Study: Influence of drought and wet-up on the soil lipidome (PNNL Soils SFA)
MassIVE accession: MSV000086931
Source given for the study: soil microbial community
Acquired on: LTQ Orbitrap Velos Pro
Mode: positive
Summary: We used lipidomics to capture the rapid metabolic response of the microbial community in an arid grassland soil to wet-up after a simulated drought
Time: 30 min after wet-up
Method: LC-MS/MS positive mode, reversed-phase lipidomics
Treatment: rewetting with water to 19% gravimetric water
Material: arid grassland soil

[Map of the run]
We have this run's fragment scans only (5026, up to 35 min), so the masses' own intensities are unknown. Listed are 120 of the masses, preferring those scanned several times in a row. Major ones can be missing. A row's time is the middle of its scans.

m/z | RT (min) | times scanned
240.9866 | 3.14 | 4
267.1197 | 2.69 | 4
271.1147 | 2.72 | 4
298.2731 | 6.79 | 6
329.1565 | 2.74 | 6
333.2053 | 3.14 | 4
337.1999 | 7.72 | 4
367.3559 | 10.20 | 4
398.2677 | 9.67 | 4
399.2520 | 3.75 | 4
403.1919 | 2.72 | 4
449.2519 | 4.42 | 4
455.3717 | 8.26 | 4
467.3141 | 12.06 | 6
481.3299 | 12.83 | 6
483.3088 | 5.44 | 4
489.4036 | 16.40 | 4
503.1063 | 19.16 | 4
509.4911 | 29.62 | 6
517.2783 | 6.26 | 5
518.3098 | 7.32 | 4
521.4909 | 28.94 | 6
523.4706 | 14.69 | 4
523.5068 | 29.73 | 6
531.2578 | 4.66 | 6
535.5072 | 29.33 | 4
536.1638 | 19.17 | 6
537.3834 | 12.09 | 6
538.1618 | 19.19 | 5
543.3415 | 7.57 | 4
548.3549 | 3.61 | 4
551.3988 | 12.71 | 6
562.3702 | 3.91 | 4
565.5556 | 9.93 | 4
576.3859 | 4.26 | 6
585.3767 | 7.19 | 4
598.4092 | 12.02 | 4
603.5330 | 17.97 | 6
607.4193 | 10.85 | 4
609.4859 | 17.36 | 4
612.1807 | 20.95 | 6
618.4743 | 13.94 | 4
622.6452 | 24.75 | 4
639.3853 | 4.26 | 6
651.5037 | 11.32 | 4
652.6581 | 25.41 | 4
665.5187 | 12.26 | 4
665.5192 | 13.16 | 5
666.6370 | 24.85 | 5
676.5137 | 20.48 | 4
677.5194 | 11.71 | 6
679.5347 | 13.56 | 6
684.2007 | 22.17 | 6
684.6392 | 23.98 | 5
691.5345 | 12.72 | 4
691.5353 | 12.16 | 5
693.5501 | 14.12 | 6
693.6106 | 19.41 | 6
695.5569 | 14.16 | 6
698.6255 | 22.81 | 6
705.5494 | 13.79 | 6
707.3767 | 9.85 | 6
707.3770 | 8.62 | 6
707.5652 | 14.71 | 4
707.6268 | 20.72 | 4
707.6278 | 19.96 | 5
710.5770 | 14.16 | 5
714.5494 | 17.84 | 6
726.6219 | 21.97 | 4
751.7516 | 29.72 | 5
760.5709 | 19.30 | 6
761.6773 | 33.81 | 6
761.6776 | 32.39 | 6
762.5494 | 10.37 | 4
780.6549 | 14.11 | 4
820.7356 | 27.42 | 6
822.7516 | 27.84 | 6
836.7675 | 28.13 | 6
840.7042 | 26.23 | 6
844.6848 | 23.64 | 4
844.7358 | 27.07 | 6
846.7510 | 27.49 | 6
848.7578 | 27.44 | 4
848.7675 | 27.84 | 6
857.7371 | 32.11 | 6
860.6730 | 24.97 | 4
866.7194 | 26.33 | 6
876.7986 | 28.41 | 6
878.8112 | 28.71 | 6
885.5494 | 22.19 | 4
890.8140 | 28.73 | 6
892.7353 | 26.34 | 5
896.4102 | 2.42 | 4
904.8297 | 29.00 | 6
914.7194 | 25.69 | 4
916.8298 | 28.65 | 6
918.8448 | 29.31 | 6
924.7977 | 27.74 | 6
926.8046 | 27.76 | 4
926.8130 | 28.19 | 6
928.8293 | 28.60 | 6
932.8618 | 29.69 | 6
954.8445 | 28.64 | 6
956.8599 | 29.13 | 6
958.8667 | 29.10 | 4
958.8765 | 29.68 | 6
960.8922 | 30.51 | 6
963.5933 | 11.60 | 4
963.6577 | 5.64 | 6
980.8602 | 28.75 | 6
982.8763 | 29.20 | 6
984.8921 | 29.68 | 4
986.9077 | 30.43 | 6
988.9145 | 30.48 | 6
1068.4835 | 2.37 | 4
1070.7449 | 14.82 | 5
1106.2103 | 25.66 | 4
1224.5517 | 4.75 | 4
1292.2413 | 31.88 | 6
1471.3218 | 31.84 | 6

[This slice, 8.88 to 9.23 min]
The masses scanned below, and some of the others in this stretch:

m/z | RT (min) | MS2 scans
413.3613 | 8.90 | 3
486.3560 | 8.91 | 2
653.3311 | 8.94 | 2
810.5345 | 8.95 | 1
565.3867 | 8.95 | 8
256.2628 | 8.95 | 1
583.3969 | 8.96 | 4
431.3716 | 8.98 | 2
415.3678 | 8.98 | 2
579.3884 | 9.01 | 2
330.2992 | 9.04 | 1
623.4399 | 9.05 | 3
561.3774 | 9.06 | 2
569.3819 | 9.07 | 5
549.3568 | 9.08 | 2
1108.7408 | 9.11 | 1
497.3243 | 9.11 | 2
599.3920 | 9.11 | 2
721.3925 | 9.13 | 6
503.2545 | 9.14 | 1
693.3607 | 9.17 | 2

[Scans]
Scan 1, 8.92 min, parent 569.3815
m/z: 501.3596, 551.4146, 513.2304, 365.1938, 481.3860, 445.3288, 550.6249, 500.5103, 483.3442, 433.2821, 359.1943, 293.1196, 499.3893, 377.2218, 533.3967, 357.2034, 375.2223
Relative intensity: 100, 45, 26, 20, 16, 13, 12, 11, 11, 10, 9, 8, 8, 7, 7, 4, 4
Ion formula C35H53O6+; adduct and structure open. A better scan would help confirm this.

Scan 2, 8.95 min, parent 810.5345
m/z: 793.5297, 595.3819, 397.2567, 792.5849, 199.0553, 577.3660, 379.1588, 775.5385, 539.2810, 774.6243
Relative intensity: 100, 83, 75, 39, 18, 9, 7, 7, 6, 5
Ion formula C44H76NO12+; adduct and structure open. A better scan would help confirm this.

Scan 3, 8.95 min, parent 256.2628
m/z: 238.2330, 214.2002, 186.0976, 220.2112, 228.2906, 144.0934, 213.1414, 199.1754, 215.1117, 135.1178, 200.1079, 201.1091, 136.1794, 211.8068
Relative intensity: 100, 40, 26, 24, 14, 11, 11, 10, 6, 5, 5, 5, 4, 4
Tentative composition C16H34NO+. A better scan would help confirm this. Much of the strong signal is not assigned to this ion.

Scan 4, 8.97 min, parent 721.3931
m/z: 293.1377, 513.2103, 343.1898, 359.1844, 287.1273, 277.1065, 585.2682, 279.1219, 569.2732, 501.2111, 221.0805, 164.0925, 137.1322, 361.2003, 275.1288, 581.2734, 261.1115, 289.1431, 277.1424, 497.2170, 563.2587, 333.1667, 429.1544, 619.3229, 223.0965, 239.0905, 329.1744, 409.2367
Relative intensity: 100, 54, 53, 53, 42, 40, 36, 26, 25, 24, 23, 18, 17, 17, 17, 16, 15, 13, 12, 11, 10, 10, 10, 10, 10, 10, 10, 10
Ranked ion formulas (unconfirmed): C42H57O10+, score 0.62. Top candidate: [M+H]+ of C42H56O10. If C42H57O10+: assigned ions: 513.2103 C28H33O9+, 359.1844 C21H27O5+, 343.1898 C21H27O4+, 293.1377 C16H21O5+, 287.1273 C17H19O4+, 277.1065 C15H17O5+.

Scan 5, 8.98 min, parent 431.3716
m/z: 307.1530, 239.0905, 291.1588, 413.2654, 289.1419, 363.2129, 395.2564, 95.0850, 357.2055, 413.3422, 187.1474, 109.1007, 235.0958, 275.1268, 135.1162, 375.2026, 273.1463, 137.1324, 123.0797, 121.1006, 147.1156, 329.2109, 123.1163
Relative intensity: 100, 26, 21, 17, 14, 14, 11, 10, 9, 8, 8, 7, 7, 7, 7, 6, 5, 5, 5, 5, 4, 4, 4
Tentative composition C25H51O5+. Another ion of the same compound would help confirm this. Much of the strong signal is not assigned to this ion.

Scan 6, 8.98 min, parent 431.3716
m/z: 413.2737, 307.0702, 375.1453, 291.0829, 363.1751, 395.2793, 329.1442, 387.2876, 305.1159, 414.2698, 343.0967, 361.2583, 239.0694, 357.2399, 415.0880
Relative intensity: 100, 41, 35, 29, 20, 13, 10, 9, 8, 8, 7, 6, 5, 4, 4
Tentative composition C25H51O5+. Another ion of the same compound would help confirm this. Much of the strong signal is not assigned to this ion.

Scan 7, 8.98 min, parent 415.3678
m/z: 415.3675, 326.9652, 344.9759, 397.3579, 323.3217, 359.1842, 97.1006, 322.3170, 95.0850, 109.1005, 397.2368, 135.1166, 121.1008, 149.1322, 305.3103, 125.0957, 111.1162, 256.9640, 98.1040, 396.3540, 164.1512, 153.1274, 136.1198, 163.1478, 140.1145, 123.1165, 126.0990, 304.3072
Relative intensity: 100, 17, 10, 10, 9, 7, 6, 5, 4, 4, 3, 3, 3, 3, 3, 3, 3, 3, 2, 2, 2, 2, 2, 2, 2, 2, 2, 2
Neutral losses: H2O to 397.3579. Tentative composition C25H49O4+. What was isolated is the M+2 isotope of that ion.

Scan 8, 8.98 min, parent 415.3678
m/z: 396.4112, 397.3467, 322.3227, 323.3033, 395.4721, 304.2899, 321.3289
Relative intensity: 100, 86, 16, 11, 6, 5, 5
Tentative composition C25H49O4+. What was isolated is the M+2 isotope of that ion.

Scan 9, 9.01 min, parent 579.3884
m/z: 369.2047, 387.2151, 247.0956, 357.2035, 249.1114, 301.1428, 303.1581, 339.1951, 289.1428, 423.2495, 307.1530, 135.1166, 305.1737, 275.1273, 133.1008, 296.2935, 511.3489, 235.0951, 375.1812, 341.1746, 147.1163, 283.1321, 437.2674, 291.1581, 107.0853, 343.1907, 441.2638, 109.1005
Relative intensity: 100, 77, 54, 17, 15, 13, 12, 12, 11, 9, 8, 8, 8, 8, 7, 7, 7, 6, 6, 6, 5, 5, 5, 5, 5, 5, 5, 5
Low-mass fragments fit 147.1163 C11H15+, 135.1166 C10H15+, 133.1008 C10H13+, 109.1005 C8H13+, 107.0853 C8H11+.

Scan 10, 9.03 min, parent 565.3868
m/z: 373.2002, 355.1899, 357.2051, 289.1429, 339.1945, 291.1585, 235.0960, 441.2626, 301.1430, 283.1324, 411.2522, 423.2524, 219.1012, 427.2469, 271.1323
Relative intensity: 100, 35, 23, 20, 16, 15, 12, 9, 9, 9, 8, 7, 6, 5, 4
Peaks explained: 373.2002 C22H29O5+, 357.2051 C22H29O4+, 355.1899 C22H27O4+, 339.1945 C22H27O3+, 291.1585 C17H23O4+, 289.1429 C17H21O4+. Tentative composition C36H53O5+. Likely class: Prenol lipids.

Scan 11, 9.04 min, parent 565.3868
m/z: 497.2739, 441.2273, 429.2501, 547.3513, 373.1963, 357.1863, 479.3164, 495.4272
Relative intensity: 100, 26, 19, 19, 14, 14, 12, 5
Tentative composition C36H53O5+. A better scan would help confirm this. Much of the strong signal is not assigned to this ion.

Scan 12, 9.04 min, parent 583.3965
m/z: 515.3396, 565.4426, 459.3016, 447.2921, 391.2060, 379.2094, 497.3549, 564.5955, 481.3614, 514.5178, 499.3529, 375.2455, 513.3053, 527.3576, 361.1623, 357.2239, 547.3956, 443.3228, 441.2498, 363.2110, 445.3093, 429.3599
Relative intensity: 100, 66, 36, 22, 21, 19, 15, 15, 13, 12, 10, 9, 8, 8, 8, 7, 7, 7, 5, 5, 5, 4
Ion formula C36H55O6+; adduct and structure open. A better scan would help confirm this. Much of the strong signal is not assigned to this ion.

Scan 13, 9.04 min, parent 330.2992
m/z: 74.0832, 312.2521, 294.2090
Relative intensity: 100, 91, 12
Tentative composition C19H40NO3+. A better scan would help confirm this. Much of the strong signal is not assigned to this ion.

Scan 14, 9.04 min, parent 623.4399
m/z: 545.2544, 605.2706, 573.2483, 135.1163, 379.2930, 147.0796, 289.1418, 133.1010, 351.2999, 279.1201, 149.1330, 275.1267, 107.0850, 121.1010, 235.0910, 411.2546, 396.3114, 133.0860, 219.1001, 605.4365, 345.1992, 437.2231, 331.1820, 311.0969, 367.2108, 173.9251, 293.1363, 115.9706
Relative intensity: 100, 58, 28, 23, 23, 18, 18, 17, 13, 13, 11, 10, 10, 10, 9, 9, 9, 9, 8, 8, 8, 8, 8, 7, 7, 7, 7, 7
Low-mass fragments fit 135.1163 C10H15+, 133.1010 C10H13+, 133.0860 C6H13O3+, 121.1010 C9H13+, 107.0850 C8H11+.

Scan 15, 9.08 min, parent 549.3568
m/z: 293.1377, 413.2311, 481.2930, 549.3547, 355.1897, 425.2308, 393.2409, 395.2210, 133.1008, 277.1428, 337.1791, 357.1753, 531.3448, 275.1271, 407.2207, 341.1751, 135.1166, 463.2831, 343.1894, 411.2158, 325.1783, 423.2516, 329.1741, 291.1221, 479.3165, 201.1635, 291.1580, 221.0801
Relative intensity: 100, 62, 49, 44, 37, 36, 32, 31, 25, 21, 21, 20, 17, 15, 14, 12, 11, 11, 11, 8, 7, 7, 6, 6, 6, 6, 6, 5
Neutral losses: H2O to 531.3448, C5H8 to 481.2930. Tentative composition C36H45N4O+. A better scan would help confirm this.

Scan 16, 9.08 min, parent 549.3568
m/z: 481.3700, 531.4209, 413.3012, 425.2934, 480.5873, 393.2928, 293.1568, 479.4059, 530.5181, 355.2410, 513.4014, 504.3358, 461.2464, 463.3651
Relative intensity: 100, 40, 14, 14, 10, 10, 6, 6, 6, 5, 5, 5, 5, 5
Tentative composition C36H45N4O+. A better scan would help confirm this. Much of the strong signal is not assigned to this ion.

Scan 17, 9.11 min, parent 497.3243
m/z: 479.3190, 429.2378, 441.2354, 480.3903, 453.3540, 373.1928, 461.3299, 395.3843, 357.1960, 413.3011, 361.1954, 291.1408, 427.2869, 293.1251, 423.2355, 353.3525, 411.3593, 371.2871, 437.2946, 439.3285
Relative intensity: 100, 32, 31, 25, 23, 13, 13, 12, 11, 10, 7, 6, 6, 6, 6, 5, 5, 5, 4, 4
Ion formula C31H45O5+; adduct and structure open. A better scan would help confirm this. Much of the strong signal is not assigned to this ion.

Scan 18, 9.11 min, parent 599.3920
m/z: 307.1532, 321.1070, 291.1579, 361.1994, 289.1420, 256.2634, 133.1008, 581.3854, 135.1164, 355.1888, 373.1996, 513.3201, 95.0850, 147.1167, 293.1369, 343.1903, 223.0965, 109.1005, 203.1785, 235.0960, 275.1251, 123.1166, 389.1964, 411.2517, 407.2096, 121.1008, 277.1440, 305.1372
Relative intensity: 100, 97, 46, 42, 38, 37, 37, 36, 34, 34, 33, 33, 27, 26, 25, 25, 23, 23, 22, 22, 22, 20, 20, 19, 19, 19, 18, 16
Fragments: 361.1994 C21H29O5+, 307.1532 C17H23O5+, 291.1579 C17H23O4+, 289.1420 C17H21O4+, 135.1164 C10H15+, 133.1008 C10H13+. Likely formula C36H54O7 ([M+H]+, ion C36H55O7+). Likely class: Prenol lipids.

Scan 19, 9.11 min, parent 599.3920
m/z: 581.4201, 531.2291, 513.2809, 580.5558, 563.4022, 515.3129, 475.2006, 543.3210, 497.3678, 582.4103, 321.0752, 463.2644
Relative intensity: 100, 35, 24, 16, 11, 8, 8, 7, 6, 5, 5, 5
Assigned product ions: 515.3129 C34H43O4+, 513.2809 C30H41O7+. Tentative composition C36H55O7+. Much of the strong signal is not assigned to this ion.

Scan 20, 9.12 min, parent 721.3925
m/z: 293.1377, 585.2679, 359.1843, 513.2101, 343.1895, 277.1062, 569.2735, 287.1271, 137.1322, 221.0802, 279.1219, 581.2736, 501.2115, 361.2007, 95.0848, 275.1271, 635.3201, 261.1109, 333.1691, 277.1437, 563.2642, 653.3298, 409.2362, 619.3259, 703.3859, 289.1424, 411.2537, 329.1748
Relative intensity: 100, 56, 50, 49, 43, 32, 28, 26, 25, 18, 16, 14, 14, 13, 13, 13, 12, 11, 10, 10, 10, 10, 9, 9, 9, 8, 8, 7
Ranked ion formulas (unconfirmed): C42H57O10+, score 0.71. Top candidate: [M+H]+ of C42H56O10. If C42H57O10+: assigned product ions: 585.2679 C32H41O10+, 293.1377 C16H21O5+.

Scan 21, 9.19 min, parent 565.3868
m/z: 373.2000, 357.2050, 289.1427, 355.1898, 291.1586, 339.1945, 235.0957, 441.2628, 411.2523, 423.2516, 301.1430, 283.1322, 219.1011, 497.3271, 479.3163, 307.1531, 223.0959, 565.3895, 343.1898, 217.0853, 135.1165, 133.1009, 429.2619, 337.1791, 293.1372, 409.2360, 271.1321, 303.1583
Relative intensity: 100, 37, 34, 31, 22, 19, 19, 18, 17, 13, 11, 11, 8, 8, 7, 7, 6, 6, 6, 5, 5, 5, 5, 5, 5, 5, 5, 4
Tentative composition C36H53O5+. Likely class: Prenol lipids.

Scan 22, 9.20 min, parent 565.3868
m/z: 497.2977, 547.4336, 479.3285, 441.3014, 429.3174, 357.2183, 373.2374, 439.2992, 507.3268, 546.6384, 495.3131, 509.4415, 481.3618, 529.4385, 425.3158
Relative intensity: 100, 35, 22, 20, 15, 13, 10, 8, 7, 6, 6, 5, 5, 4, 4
Tentative composition C36H53O5+. A better scan would help confirm this. Much of the strong signal is not assigned to this ion.

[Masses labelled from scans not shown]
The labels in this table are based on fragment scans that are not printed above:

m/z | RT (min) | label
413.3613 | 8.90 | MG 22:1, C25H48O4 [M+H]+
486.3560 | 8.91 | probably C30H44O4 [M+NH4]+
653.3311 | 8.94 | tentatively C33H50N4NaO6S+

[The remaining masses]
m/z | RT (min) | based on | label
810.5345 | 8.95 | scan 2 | probably C44H76NO12+
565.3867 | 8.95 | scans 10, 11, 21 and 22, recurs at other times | tentatively C36H53O5+ (perhaps background, or a peak's tail)
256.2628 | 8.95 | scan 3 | tentatively C16H34NO+ (the spectrum may be mixed)
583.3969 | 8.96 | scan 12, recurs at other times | probably C36H55O6+ (the spectrum may be mixed) (perhaps background, or a peak's tail)
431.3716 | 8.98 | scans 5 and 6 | tentatively C25H51O5+ (the spectrum may be mixed)
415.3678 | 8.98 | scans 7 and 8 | perhaps an isotope peak of C25H49O4+
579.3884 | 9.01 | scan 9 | unlabelled
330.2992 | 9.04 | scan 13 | tentatively C19H40NO3+ (the spectrum may be mixed)
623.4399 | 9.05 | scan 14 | unlabelled
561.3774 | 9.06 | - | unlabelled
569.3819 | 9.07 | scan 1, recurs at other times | probably C35H53O6+ (perhaps background, or a peak's tail)
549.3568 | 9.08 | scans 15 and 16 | tentatively C36H45N4O+
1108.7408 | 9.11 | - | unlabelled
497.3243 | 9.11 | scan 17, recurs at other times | probably C31H45O5+ (the spectrum may be mixed) (perhaps background, or a peak's tail)
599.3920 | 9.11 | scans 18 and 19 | probably C36H54O7 [M+H]+
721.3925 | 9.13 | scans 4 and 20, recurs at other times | unlabelled (perhaps background, or a peak's tail)
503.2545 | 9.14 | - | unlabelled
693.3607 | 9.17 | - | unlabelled